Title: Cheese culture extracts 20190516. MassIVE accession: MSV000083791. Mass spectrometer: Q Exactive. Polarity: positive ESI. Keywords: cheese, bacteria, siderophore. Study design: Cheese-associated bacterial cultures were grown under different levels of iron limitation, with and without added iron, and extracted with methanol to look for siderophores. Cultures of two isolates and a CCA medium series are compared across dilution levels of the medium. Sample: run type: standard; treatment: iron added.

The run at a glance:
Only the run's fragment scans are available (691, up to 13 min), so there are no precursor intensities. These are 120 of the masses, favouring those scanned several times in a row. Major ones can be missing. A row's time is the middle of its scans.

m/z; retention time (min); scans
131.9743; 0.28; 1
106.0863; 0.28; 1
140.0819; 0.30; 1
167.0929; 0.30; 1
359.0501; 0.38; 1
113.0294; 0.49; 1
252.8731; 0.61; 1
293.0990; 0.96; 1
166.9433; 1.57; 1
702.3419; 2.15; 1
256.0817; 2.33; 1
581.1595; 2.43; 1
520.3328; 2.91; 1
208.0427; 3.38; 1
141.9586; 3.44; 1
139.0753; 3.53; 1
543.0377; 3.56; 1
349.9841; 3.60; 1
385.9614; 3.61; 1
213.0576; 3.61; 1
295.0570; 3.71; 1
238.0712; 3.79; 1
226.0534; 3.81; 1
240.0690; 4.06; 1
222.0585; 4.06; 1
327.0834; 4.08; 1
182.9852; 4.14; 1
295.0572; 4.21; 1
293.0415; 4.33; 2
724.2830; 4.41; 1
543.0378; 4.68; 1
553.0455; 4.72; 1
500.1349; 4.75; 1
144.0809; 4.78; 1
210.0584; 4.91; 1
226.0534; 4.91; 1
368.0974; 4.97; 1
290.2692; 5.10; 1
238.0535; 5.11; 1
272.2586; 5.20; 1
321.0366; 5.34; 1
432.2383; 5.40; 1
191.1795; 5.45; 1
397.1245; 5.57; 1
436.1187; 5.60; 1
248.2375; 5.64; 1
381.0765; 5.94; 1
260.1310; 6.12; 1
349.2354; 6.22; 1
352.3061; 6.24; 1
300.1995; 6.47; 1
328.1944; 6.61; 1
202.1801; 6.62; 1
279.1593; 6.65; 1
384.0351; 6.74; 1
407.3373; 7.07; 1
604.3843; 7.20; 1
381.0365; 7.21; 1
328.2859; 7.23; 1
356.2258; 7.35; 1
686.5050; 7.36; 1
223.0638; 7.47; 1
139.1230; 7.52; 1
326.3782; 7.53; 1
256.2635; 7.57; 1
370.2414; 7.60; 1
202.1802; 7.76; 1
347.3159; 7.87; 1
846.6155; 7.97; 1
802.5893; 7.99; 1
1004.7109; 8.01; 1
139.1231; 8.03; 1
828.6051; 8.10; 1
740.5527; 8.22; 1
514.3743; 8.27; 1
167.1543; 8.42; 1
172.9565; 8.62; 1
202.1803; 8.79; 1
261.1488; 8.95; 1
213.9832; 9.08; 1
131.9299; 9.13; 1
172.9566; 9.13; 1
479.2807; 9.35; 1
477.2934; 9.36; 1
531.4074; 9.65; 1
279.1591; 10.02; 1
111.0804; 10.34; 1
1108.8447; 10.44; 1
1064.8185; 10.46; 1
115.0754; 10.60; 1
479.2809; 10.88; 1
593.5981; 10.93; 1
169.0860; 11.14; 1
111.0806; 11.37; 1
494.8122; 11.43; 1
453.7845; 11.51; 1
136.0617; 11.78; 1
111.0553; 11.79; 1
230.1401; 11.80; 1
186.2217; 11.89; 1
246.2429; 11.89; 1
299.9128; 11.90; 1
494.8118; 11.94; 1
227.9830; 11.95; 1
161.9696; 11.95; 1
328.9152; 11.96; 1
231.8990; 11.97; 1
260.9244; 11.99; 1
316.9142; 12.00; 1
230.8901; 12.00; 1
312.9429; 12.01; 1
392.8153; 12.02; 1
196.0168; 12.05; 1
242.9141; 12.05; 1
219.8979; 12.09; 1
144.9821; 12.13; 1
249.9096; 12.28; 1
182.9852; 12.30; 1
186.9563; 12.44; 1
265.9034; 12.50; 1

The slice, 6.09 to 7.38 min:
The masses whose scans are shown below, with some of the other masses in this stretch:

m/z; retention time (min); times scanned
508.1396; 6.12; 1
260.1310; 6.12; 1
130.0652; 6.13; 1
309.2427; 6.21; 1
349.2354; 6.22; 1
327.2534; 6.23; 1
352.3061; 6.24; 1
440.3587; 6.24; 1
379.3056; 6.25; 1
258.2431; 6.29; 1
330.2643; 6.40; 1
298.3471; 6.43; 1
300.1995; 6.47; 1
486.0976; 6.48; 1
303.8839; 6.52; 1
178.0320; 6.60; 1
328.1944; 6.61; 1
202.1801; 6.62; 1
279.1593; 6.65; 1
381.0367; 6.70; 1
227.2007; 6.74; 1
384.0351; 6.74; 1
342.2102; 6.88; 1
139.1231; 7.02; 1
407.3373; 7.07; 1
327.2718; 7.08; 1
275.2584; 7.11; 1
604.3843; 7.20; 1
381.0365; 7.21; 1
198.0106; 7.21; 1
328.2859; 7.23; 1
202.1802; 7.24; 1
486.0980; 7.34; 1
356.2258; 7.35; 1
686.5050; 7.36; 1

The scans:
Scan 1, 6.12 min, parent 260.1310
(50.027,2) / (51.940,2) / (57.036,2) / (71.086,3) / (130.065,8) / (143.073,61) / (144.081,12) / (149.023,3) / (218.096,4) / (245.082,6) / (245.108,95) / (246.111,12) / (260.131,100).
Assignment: No confident match or formula.

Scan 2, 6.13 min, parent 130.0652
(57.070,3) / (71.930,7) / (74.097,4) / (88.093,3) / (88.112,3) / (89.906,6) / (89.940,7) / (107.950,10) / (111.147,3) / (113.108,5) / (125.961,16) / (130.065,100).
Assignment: Tentative composition C9H8N+.

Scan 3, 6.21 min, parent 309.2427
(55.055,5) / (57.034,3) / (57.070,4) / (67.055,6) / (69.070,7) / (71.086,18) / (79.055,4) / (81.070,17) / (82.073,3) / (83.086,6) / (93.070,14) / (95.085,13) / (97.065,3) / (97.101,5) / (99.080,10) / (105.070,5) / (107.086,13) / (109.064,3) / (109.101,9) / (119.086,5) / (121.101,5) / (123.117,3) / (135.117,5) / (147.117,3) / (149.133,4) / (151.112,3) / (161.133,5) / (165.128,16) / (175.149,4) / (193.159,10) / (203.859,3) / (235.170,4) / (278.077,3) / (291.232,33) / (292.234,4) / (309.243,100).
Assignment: Level 3: related to FA 18:3;O, with +CH2 (+14.0157 Da). Ion C19H33O3+, neutral C19H32O3. Probably one more CH2 (methylated form or homolog); the site is not known. The scaffold is a hypothesis.
Assigned peaks: 55.055 C4H7+ | 67.055 C5H7+ | 69.070 C5H9+ | 71.086 C5H11+ | 79.055 C6H7+ | 81.070 C6H9+ | 83.086 C6H11+ | 93.070 C7H9+ | 95.085 C7H11+ | 97.065 C6H9O+ | 97.101 C7H13+ | 99.080 C6H11O+ | 105.070 C8H9+ | 107.086 C8H11+ | 109.064 C7H9O+ | 109.101 C8H13+ | 119.086 C9H11+ | 121.101 C9H13+ | 123.117 C9H15+ | 135.117 C10H15+ | 147.117 C11H15+ | 149.133 C11H17+ | 151.112 C10H15O+ | 161.133 C12H17+ | 165.128 C11H17O+ | 175.149 C13H19+ | 193.159 C13H21O+ | 235.170 C15H23O2+ loss of C4H10O | 291.232 C19H31O2+ loss of H2O | 309.243 precursor

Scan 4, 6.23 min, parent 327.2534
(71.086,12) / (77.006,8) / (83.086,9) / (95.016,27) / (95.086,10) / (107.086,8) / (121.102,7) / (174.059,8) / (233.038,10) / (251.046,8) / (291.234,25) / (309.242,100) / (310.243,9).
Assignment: Ion formula C19H35O4+; adduct and structure open. This ion alone may not settle the call.
Assigned peaks: 71.086 C5H11+ | 83.086 C6H11+ | 95.086 C7H11+ | 107.086 C8H11+ | 121.102 C9H13+ | 309.242 C19H33O3+ loss of H2O

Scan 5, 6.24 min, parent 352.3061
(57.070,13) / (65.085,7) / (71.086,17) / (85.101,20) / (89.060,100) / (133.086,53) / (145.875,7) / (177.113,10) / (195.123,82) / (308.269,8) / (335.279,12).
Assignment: Ion C18H42NO5+, likely [M+NH4]+ of C18H38O5; structure open. Likely class: Organooxygen compounds.
Ranked candidates for C18H38O5 [M+NH4]+: 2-[2-[2-(2-decoxyethoxy)ethoxy]ethoxy]ethanol, CCCCCCCCCCOCCOCCOCCOCCO (0.37) | 2-[2-[2-[2-(8-methylnonoxy)ethoxy]ethoxy]ethoxy]ethanol, CC(C)CCCCCCCOCCOCCOCCOCCO (0.05) | something else (0.58)
Assigned peaks: 57.070 C4H9+ | 71.086 C5H11+ | 85.101 C6H13+ | 195.123 C8H19O5+ | 335.279 C18H39O5+ loss of NH3

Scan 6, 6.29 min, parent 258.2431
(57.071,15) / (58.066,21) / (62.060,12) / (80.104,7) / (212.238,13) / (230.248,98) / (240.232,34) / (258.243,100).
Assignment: Ion C15H32NO2+, likely [M+H]+ of C15H31NO2; structure open. Likely class: Carboxylic acids and derivatives.
Ranked candidates for C15H31NO2 [M+H]+: CCCCCCCCCCCCN(C=O)CCO (in silico) (0.20) | something else (0.80)
Assigned peaks: 57.071 C4H9+ | 58.066 C3H8N+ | 62.060 C2H8NO+ | 212.238 C14H30N+ loss of CH2O2 | 230.248 C14H32NO+ loss of CO | 240.232 C15H30NO+ loss of H2O | 258.243 precursor

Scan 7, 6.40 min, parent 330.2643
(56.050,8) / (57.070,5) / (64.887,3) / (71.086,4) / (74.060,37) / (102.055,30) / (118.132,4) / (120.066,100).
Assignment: Ion C18H36NO4+, likely [M+H]+ of C18H35NO4; structure open. Likely class: Carboxylic acids and derivatives.
Ranked candidates for C18H35NO4 [M+H]+: 2-[2-hydroxyethyl(tetradecanoyl)amino]acetic acid, CCCCCCCCCCCCCC(=O)N(CCO)CC(=O)O (0.43) | Thr-C14:0, CCCCCCCCCCCCCC(=O)NC(C(=O)O)C(C)O (0.05) | something else (0.52)
Assigned peaks: 56.050 C3H6N+ | 57.070 C4H9+ | 74.060 C3H8NO+ | 102.055 C4H8NO2+ | 120.066 C4H10NO3+

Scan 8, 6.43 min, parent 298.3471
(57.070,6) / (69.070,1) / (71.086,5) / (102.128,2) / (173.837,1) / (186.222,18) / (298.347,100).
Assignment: Ion formula C20H44N+; adduct and structure open. Likely class: Organonitrogen compounds.
Assigned peaks: 57.070 C4H9+ | 69.070 C5H9+ | 71.086 C5H11+ | 102.128 C6H16N+ | 186.222 C12H28N+ | 298.347 precursor

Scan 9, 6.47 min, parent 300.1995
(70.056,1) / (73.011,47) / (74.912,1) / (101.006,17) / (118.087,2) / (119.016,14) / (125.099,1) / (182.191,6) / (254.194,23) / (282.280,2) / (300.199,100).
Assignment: Ion C16H30NO2S+, likely [M+H]+ of C16H29NO2S; structure open. Likely class: Carboxylic acids and derivatives.
Ranked candidates for C16H29NO2S [M+H]+: CCCCCCCCCCCC1=NC(C)(C(=O)O)CS1 (in silico) (0.17) | something else (0.83)
Assigned peaks: 73.011 C3H5S+ | 101.006 C4H5OS+ | 119.016 C4H7O2S+ | 182.191 C12H24N+ | 254.194 C15H28NS+ loss of CH2O2 | 300.199 precursor

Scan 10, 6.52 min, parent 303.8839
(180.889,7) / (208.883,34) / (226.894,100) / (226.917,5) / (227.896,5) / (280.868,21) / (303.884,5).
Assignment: Likely inorganic or metal-containing ion.

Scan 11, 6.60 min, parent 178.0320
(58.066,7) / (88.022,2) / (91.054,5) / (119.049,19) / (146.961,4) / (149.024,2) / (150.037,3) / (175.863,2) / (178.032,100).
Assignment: Formula only (level 4): ion C9H8NOS+; adduct uncertain.
Assigned peaks: 91.054 C7H7+ loss of C2HNOS | 119.049 C8H7O+ loss of CHNS | 150.037 C8H8NS+ loss of CO | 178.032 precursor

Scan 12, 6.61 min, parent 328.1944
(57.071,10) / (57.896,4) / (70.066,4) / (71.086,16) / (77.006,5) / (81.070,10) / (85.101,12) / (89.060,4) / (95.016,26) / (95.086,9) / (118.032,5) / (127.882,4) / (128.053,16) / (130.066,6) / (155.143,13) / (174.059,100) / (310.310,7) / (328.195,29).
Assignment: Tentative composition C17H30NO3S+.
Assigned peaks: 57.071 C4H9+ | 70.066 C4H8N+ | 71.086 C5H11+ | 77.006 C2H5OS+ | 81.070 C6H9+ | 85.101 C6H13+ | 95.016 C2H7O2S+ | 95.086 C7H11+ | 118.032 C4H8NOS+ | 128.053 C6H10NS+ | 130.066 C9H8N+ | 155.143 C10H19O+ | 174.059 C7H12NO2S+ | 328.195 precursor

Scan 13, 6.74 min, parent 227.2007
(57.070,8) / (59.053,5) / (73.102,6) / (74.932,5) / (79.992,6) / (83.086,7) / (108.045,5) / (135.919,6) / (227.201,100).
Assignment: Ion C14H27O2+, likely [M+H]+ of C14H26O2; structure open.

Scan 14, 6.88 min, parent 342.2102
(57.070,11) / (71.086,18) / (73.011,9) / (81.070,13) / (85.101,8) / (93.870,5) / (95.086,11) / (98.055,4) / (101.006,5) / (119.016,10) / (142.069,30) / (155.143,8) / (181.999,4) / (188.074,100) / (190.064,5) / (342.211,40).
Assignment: Tentative composition C18H32NO3S+. Likely class: Carboxylic acids and derivatives.
Assigned peaks: 57.070 C4H9+ | 71.086 C5H11+ | 73.011 C3H5S+ | 81.070 C6H9+ | 85.101 C6H13+ | 95.086 C7H11+ | 101.006 C4H5OS+ | 119.016 C4H7O2S+ | 142.069 C7H12NS+ | 155.143 C10H19O+ | 188.074 C8H14NO2S+ | 342.211 precursor

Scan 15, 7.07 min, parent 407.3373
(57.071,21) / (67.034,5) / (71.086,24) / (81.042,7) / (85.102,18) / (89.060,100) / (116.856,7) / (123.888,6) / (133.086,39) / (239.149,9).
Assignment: [M+H]+ of C22H46O6. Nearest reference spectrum Laureth-5, CCCCCCCCCCCCOCCOCCOCCOCCOCCO; the fit is partial, so an isomer is as likely. Branching and double-bond position are not determined by this spectrum. (Organooxygen compounds).
Assigned peaks: 57.071 C4H9+ | 71.086 C5H11+ | 85.102 C6H13+ | 239.149 C10H23O6+

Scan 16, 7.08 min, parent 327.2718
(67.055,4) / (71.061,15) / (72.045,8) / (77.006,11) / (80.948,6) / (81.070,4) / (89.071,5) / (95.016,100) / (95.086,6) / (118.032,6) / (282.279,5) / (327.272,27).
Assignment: No annotation.

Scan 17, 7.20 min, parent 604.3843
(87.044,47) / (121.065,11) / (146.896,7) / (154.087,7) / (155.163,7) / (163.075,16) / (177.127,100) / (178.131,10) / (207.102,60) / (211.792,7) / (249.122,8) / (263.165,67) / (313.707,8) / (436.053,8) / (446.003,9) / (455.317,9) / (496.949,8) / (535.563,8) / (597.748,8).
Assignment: Cc1cc(CCC(=O)OCCOCCOCCOC(=O)CCc2cc(C)c(O)c(C(C)(C)C)c2)cc(C(C)(C)C)c1O or a close isomer (C34H50O8, [M+NH4]+). Likely class: Benzene and substituted derivatives.
Ranked candidates for C34H50O8 [M+NH4]+: Cc1cc(CCC(=O)OCCOCCOCCOC(=O)CCc2cc(C)c(O)c(C(C)(C)C)c2)cc(C(C)(C)C)c1O (0.41) | something else (0.59)
Assigned peaks: 87.044 C4H7O2+ | 121.065 C8H9O+ | 154.087 C8H12NO2+ | 163.075 C10H11O2+ | 177.127 C12H17O+ | 207.102 C12H15O3+ | 263.165 C16H23O3+ | 455.317 C29H43O4+

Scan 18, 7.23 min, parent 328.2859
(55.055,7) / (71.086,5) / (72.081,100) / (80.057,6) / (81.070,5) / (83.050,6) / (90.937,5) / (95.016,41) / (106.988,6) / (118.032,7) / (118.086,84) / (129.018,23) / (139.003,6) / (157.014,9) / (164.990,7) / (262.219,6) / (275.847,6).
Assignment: Not annotated.

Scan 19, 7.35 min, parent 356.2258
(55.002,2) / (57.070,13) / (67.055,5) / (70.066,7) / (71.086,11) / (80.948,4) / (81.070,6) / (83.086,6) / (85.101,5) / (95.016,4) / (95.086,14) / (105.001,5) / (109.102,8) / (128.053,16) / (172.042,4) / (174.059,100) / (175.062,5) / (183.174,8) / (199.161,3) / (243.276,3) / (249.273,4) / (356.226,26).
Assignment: Tentative composition C19H34NO3S+. Likely class: Carboxylic acids and derivatives.
Ranked candidates for C19H33NO3S [M+H]+: CCCCCCCCCCCC(=O)N1C(C(=O)O)CSC1C1CC1 (in silico) (0.11) | something else (0.89)
Assigned peaks: 57.070 C4H9+ | 67.055 C5H7+ | 70.066 C4H8N+ | 71.086 C5H11+ | 81.070 C6H9+ | 83.086 C6H11+ | 85.101 C6H13+ | 95.016 C2H7O2S+ | 95.086 C7H11+ | 105.001 C3H5O2S+ | 109.102 C8H13+ | 128.053 C6H10NS+ | 172.042 C7H10NO2S+ | 174.059 C7H12NO2S+ | 183.174 C12H23O+ | 356.226 precursor

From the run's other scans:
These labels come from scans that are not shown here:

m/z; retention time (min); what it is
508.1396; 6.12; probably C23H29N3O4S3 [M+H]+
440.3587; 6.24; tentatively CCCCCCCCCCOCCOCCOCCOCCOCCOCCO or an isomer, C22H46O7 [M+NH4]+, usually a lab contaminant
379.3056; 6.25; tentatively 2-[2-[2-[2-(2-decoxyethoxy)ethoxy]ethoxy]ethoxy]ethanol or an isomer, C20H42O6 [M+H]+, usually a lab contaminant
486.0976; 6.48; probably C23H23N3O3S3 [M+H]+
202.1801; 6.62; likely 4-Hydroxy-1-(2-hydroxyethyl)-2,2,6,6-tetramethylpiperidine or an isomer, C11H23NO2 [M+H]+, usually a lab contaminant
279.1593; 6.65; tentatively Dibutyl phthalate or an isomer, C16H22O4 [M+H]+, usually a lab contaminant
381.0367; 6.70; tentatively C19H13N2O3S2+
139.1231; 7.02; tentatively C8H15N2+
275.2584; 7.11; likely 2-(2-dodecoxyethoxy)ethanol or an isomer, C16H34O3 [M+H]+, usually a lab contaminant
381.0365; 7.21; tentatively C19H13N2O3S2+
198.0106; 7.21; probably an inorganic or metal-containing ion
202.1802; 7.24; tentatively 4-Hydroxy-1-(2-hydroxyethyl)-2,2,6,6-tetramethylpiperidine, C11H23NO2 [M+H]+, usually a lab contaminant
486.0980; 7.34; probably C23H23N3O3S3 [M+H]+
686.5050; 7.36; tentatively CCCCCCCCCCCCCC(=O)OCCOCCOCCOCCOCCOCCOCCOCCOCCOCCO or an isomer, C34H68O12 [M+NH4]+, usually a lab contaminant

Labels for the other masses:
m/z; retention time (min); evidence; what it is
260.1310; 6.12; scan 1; unknown
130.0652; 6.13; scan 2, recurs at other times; tentatively C9H8N+ (perhaps background, or a peak's tail)
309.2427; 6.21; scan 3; C19H33O3+
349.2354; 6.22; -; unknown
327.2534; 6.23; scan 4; probably C19H35O4+
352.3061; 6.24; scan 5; probably C18H38O5 [M+NH4]+
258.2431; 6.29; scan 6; probably C15H31NO2 [M+H]+
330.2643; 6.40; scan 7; probably C18H35NO4 [M+H]+
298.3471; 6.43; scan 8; C20H44N+
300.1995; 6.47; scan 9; probably C16H29NO2S [M+H]+
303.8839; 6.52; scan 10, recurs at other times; probably an inorganic or metal-containing ion (perhaps background, or a peak's tail)
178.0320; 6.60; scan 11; C9H8NOS+
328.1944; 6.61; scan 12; tentatively C17H30NO3S+
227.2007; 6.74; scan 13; probably C14H26O2 [M+H]+
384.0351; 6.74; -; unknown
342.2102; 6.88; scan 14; tentatively C18H32NO3S+
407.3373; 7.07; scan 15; tentatively Laureth-5 or an isomer, C22H46O6 [M+H]+, usually a lab contaminant
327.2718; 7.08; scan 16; unknown
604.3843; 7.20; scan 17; Cc1cc(CCC(=O)OCCOCCOCCOC(=O)CCc2cc(C)c(O)c(C(C)(C)C)c2)cc(C(C)(C)C)c1O or an isomer, C34H50O8 [M+NH4]+, usually a lab contaminant
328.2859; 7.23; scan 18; unknown
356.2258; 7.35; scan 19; tentatively C19H34NO3S+